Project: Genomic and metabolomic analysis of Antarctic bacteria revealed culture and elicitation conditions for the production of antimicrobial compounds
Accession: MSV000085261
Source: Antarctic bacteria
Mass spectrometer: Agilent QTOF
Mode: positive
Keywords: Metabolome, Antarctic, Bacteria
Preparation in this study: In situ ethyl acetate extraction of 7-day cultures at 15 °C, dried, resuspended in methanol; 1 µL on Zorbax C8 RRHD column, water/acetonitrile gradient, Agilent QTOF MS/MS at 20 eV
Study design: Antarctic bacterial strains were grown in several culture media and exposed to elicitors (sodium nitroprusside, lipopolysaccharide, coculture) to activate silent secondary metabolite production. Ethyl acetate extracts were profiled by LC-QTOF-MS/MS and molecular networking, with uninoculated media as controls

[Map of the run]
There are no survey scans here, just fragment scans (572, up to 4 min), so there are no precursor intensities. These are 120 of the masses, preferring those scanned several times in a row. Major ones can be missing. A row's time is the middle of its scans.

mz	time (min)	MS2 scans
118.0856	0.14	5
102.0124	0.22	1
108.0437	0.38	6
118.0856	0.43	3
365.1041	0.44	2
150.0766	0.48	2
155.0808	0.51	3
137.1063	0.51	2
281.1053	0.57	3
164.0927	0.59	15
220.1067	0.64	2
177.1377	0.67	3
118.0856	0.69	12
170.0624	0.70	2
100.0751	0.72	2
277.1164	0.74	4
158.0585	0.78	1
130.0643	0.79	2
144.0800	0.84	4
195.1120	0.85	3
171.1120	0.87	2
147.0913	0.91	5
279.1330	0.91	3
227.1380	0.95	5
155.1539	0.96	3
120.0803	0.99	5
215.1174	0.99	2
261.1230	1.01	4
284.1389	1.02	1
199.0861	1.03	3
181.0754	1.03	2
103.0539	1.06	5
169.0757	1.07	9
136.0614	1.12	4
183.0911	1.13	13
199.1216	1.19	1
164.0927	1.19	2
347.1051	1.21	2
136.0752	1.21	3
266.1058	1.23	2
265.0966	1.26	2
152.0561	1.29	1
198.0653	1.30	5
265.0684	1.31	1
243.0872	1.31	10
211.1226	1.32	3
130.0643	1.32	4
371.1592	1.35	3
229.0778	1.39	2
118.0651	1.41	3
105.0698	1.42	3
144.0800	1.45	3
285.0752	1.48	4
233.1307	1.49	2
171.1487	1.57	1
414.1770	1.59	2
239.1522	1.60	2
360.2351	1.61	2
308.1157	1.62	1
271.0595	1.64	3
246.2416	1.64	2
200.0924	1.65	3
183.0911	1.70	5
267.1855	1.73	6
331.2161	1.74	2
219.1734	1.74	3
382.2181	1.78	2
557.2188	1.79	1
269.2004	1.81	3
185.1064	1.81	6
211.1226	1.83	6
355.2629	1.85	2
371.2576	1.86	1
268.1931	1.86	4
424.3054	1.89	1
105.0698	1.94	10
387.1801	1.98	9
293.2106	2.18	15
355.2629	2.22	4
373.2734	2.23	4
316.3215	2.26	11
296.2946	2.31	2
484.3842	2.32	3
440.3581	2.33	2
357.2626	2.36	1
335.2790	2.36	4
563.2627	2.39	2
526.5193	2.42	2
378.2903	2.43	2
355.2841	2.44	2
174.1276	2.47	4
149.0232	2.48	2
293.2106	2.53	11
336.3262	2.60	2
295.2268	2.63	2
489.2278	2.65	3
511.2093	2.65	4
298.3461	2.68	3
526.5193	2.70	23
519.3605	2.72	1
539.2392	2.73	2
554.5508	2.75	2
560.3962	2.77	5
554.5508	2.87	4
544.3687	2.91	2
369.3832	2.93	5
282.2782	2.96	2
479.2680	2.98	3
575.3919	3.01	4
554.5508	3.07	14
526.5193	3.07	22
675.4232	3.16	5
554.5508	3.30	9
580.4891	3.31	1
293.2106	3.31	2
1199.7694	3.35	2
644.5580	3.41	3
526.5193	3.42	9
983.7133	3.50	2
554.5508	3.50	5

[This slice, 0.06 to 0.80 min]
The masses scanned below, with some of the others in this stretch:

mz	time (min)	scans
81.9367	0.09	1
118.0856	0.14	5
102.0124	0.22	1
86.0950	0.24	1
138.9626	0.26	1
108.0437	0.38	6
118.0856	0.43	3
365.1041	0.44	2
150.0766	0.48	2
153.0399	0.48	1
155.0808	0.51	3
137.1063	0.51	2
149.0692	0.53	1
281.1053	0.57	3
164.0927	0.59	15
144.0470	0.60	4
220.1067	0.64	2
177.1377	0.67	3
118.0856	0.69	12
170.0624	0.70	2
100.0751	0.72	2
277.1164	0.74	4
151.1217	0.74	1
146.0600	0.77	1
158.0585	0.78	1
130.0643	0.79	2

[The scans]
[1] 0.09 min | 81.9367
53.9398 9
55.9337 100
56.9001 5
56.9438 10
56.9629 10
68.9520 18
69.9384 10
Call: Likely inorganic or metal-containing ion.

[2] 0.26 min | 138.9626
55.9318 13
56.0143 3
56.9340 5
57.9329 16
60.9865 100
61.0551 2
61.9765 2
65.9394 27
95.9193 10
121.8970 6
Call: Likely inorganic or metal-containing ion.

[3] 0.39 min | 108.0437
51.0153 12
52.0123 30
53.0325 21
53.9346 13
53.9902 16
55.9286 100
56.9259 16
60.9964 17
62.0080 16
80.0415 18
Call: The ion is C6H6NO+. This scan alone may not settle the call. Some main peaks are unassigned, so the spectrum may be mixed.

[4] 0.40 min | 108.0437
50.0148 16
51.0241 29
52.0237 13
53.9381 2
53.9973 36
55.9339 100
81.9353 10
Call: C6H6NO+; most likely C6H5NO as [M+H]+. No structure assigned. Some main peaks are unassigned, so the spectrum may be mixed.

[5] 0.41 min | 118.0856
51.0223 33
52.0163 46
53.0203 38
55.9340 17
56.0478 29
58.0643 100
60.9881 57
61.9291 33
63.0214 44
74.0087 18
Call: The ion is C5H12NO2+. Some main peaks are unassigned, so the spectrum may be mixed.

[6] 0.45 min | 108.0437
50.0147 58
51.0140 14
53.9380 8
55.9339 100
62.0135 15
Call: The ion is C6H6NO+. This scan alone may not settle the call. Some main peaks are unassigned, so the spectrum may be mixed.

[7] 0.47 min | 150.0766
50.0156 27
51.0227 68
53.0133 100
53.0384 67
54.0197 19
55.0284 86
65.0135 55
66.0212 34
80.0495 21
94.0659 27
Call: [M+H]+ of C6H7N5; best candidate, uncertain: 3-methyladenine, Cn1cnc(=N)c2nc[nH]c21.
Peaks: 53.0133 C2HN2+ (C4H7N3 lost); 55.0284 C2H3N2+ (C4H5N3 lost); 65.0135 C3HN2+ (C3H7N3 lost)
Ranked candidates for C6H7N5 [M+H]+: 3-methyladenine, Cn1cnc(=N)c2nc[nH]c21 (0.58); CNc1ncnc2nc[nH]c12 (0.08); none of these (0.34)

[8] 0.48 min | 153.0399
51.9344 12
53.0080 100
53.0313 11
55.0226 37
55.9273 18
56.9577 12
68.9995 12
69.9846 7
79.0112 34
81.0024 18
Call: The ion is C5H5N4O2+. This scan alone may not settle the call. Some main peaks are unassigned, so the spectrum may be mixed.

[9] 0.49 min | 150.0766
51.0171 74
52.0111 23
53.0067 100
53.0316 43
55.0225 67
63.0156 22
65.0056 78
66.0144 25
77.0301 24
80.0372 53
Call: Ion formula probably C6H8N5+. This scan alone may not settle the call. Some main peaks are unassigned, so the spectrum may be mixed.

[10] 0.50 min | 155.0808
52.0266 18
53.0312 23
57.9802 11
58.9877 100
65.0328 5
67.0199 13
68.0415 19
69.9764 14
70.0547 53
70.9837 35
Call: Ion formula probably C7H11N2O2+. This scan alone may not settle the call. Some main peaks are unassigned, so the spectrum may be mixed.

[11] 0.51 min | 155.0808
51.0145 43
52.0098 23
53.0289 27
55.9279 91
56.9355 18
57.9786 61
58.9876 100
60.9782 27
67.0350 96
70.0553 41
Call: Ion formula probably C7H11N2O2+. Some main peaks are unassigned, so the spectrum may be mixed.

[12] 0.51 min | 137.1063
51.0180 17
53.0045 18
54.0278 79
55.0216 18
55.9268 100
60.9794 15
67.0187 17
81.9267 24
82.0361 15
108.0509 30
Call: The ion is C8H13N2+. This scan alone may not settle the call. Some main peaks are unassigned, so the spectrum may be mixed.

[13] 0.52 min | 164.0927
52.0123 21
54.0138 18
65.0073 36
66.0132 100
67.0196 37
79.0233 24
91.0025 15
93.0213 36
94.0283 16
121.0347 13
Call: The ion is C7H10N5+. This scan alone may not settle the call. Some main peaks are unassigned, so the spectrum may be mixed.

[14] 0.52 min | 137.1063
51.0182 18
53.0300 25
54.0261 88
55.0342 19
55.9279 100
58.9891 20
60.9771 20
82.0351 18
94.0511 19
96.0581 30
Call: The ion is C8H13N2+. This scan alone may not settle the call. Some main peaks are unassigned, so the spectrum may be mixed.

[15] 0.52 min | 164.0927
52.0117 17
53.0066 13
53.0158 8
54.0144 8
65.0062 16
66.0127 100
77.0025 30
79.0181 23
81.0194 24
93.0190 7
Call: The ion is C7H10N5+. This scan alone may not settle the call. Some main peaks are unassigned, so the spectrum may be mixed.

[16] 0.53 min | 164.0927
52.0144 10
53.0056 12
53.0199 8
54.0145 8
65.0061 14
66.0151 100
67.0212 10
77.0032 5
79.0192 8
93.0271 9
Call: The ion is C7H10N5+. This scan alone may not settle the call. Some main peaks are unassigned, so the spectrum may be mixed.

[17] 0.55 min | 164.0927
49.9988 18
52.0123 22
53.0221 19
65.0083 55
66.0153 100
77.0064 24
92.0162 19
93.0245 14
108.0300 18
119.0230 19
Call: The ion is C7H10N5+. This scan alone may not settle the call. Some main peaks are unassigned, so the spectrum may be mixed.

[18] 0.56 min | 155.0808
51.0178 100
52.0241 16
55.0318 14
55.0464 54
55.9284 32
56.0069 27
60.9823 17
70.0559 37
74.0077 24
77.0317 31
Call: The ion is C7H11N2O2+. This scan alone may not settle the call. Some main peaks are unassigned, so the spectrum may be mixed.

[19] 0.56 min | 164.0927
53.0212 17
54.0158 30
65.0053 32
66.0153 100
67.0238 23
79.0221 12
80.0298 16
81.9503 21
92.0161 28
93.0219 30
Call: The ion is C7H10N5+. This scan alone may not settle the call. Some main peaks are unassigned, so the spectrum may be mixed.

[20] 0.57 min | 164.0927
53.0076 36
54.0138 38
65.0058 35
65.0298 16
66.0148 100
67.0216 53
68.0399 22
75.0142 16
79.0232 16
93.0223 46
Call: The ion is C7H10N5+. This scan alone may not settle the call. Some main peaks are unassigned, so the spectrum may be mixed.

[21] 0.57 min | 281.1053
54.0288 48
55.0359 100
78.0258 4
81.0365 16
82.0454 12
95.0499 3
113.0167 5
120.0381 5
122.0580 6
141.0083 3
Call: Ion formula probably C18H14N2Na+. Another ion of the same compound would help confirm this. Some main peaks are unassigned, so the spectrum may be mixed.

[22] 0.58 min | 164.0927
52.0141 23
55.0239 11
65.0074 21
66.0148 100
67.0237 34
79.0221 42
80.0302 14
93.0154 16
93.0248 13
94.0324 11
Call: The ion is C7H10N5+. This scan alone may not settle the call. Some main peaks are unassigned, so the spectrum may be mixed.

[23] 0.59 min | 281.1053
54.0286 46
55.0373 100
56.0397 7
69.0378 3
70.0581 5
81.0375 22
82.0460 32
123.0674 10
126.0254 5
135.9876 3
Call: Ion formula probably C18H14N2Na+. Another ion of the same compound would help confirm this. Some main peaks are unassigned, so the spectrum may be mixed.

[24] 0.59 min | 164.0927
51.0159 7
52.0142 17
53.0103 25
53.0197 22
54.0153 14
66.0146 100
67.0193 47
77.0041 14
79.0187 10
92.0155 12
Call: Ion formula probably C7H10N5+. Some main peaks are unassigned, so the spectrum may be mixed.

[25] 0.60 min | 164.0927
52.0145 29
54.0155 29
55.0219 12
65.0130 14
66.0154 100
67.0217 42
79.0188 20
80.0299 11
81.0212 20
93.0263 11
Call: Ion formula probably C7H10N5+. This scan alone may not settle the call. Some main peaks are unassigned, so the spectrum may be mixed.

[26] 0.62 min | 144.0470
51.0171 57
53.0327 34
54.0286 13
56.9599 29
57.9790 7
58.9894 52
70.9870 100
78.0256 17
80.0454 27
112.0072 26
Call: Ion formula probably C6H10NOS+. This scan alone may not settle the call. Some main peaks are unassigned, so the spectrum may be mixed.

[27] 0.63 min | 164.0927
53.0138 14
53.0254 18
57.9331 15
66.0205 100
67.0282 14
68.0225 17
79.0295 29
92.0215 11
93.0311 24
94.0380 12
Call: [M+H]+ of C7H9N5; best candidate, uncertain: 6-dimethylaminopurine, CN(C)c1ncnc2nc[nH]c12.
Peaks: 53.0138 C2HN2+ (C5H9N3 lost); 67.0282 C3H3N2+ (C4H7N3 lost); 79.0295 C4H3N2+ (C3H7N3 lost); 94.0380 C4H4N3+ (C3H6N2 lost)
Ranked candidates for C7H9N5 [M+H]+: 6-dimethylaminopurine, CN(C)c1ncnc2nc[nH]c12 (0.52); N,N-dimethylpurin-4-amine, CN(C)C12N=CN=CC1=NC=N2 (0.05); none of these (0.43)

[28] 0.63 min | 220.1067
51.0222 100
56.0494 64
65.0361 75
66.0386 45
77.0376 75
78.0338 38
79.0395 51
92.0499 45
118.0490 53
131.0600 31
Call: Ion formula probably C11H14N3O2+. Another ion of the same compound would help confirm this.
Peaks: 51.0222 C4H3+ (C7H11N3O2 lost); 56.0494 C3H6N+ (C8H8N2O2 lost); 77.0376 C6H5+ (C5H9N3O2 lost); 78.0338 C5H4N+ (C6H10N2O2 lost); 92.0499 C6H6N+ (C5H8N2O2 lost); 131.0600 C8H7N2+ (C3H7NO2 lost)

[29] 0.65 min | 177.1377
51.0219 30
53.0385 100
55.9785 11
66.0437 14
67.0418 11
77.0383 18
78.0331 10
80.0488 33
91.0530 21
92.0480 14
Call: C11H17N2+; most likely C11H16N2 as [M+H]+. No structure assigned.
Peaks: 51.0219 C4H3+ (C7H14N2 lost); 53.0385 C4H5+ (C7H12N2 lost); 77.0383 C6H5+ (C5H12N2 lost); 78.0331 C5H4N+ (C6H13N lost); 80.0488 C5H6N+ (C6H11N lost); 91.0530 C7H7+ (C4H10N2 lost); 92.0480 C6H6N+ (C5H11N lost)

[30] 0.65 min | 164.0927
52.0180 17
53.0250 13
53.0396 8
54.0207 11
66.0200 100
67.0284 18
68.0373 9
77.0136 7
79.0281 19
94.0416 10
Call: Likely 6-dimethylaminopurine, CN(C)c1ncnc2nc[nH]c12 (C7H9N5, [M+H]+).
Peaks: 52.0180 C3H2N+ (C4H8N4 lost); 53.0396 C4H5+ (C3H5N5 lost); 67.0284 C3H3N2+ (C4H7N3 lost); 77.0136 C4HN2+ (C3H9N3 lost); 79.0281 C4H3N2+ (C3H7N3 lost)
Ranked candidates for C7H9N5 [M+H]+: 6-dimethylaminopurine, CN(C)c1ncnc2nc[nH]c12 (0.85); none of these (0.15)

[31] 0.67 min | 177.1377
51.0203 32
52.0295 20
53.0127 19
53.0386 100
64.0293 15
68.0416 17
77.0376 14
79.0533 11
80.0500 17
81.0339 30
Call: C11H17N2+; most likely C11H16N2 as [M+H]+. No structure assigned.
Peaks: 53.0127 C2HN2+ (C9H16 lost); 53.0386 C4H5+ (C7H12N2 lost); 77.0376 C6H5+ (C5H12N2 lost); 79.0533 C6H7+ (C5H10N2 lost); 80.0500 C5H6N+ (C6H11N lost)

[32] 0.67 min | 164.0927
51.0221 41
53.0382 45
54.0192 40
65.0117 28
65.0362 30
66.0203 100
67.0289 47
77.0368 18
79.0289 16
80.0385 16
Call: [M+H]+ of C7H9N5; best candidate, uncertain: 6-dimethylaminopurine, CN(C)c1ncnc2nc[nH]c12.
Peaks: 51.0221 C4H3+ (C3H7N5 lost); 53.0382 C4H5+ (C3H5N5 lost); 65.0117 C3HN2+ (C4H9N3 lost); 67.0289 C3H3N2+ (C4H7N3 lost); 79.0289 C4H3N2+ (C3H7N3 lost)
Ranked candidates for C7H9N5 [M+H]+: 6-dimethylaminopurine, CN(C)c1ncnc2nc[nH]c12 (0.53); none of these (0.47)

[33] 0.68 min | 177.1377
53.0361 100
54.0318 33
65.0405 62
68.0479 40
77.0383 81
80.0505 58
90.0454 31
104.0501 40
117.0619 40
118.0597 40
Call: C11H17N2+; most likely C11H16N2 as [M+H]+. No structure assigned. Some main peaks are unassigned, so the spectrum may be mixed.

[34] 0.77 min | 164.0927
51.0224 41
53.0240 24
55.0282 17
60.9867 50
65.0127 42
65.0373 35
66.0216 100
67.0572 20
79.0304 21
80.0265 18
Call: C7H10N5+; most likely C7H9N5 as [M+H]+. No structure assigned.
Peaks: 51.0224 C4H3+ (C3H7N5 lost); 55.0282 C2H3N2+ (C5H7N3 lost); 65.0127 C3HN2+ (C4H9N3 lost); 79.0304 C4H3N2+ (C3H7N3 lost)
Ranked candidates: 6-dimethylaminopurine, CN(C)c1ncnc2nc[nH]c12 as [M+H]+ (0.35); 3,9-dimethyladenine, Cn1cnc2c(N)nc[n+](C)c21 as [M]+ (0.08); none of these (0.57)

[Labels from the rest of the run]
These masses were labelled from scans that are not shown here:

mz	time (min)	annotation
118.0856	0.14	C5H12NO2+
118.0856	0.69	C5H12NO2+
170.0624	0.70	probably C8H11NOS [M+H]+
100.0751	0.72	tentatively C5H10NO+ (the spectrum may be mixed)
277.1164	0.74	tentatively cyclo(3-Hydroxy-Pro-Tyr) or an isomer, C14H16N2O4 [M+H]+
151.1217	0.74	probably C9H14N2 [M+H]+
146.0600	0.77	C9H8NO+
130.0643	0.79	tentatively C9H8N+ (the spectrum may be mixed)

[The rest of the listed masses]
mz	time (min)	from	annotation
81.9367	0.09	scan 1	probably an inorganic or metal-containing ion
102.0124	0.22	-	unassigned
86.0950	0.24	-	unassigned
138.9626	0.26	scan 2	probably an inorganic or metal-containing ion
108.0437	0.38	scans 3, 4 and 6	probably C6H5NO [M+H]+ (the spectrum may be mixed)
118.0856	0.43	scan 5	probably C5H12NO2+ (the spectrum may be mixed)
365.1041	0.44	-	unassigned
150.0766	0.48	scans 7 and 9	tentatively 3-methyladenine, C6H7N5 [M+H]+
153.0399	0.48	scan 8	probably C5H5N4O2+ (the spectrum may be mixed)
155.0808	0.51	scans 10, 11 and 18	tentatively C7H11N2O2+ (the spectrum may be mixed)
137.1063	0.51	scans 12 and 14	probably C8H13N2+ (the spectrum may be mixed)
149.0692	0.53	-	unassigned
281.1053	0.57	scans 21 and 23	tentatively C18H14N2Na+ (the spectrum may be mixed)
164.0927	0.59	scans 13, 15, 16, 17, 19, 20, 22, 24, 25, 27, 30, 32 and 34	likely 6-dimethylaminopurine, C7H9N5 [M+H]+
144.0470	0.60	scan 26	tentatively C6H10NOS+ (the spectrum may be mixed)
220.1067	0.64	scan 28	tentatively C11H14N3O2+
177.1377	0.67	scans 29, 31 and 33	probably C11H16N2 [M+H]+
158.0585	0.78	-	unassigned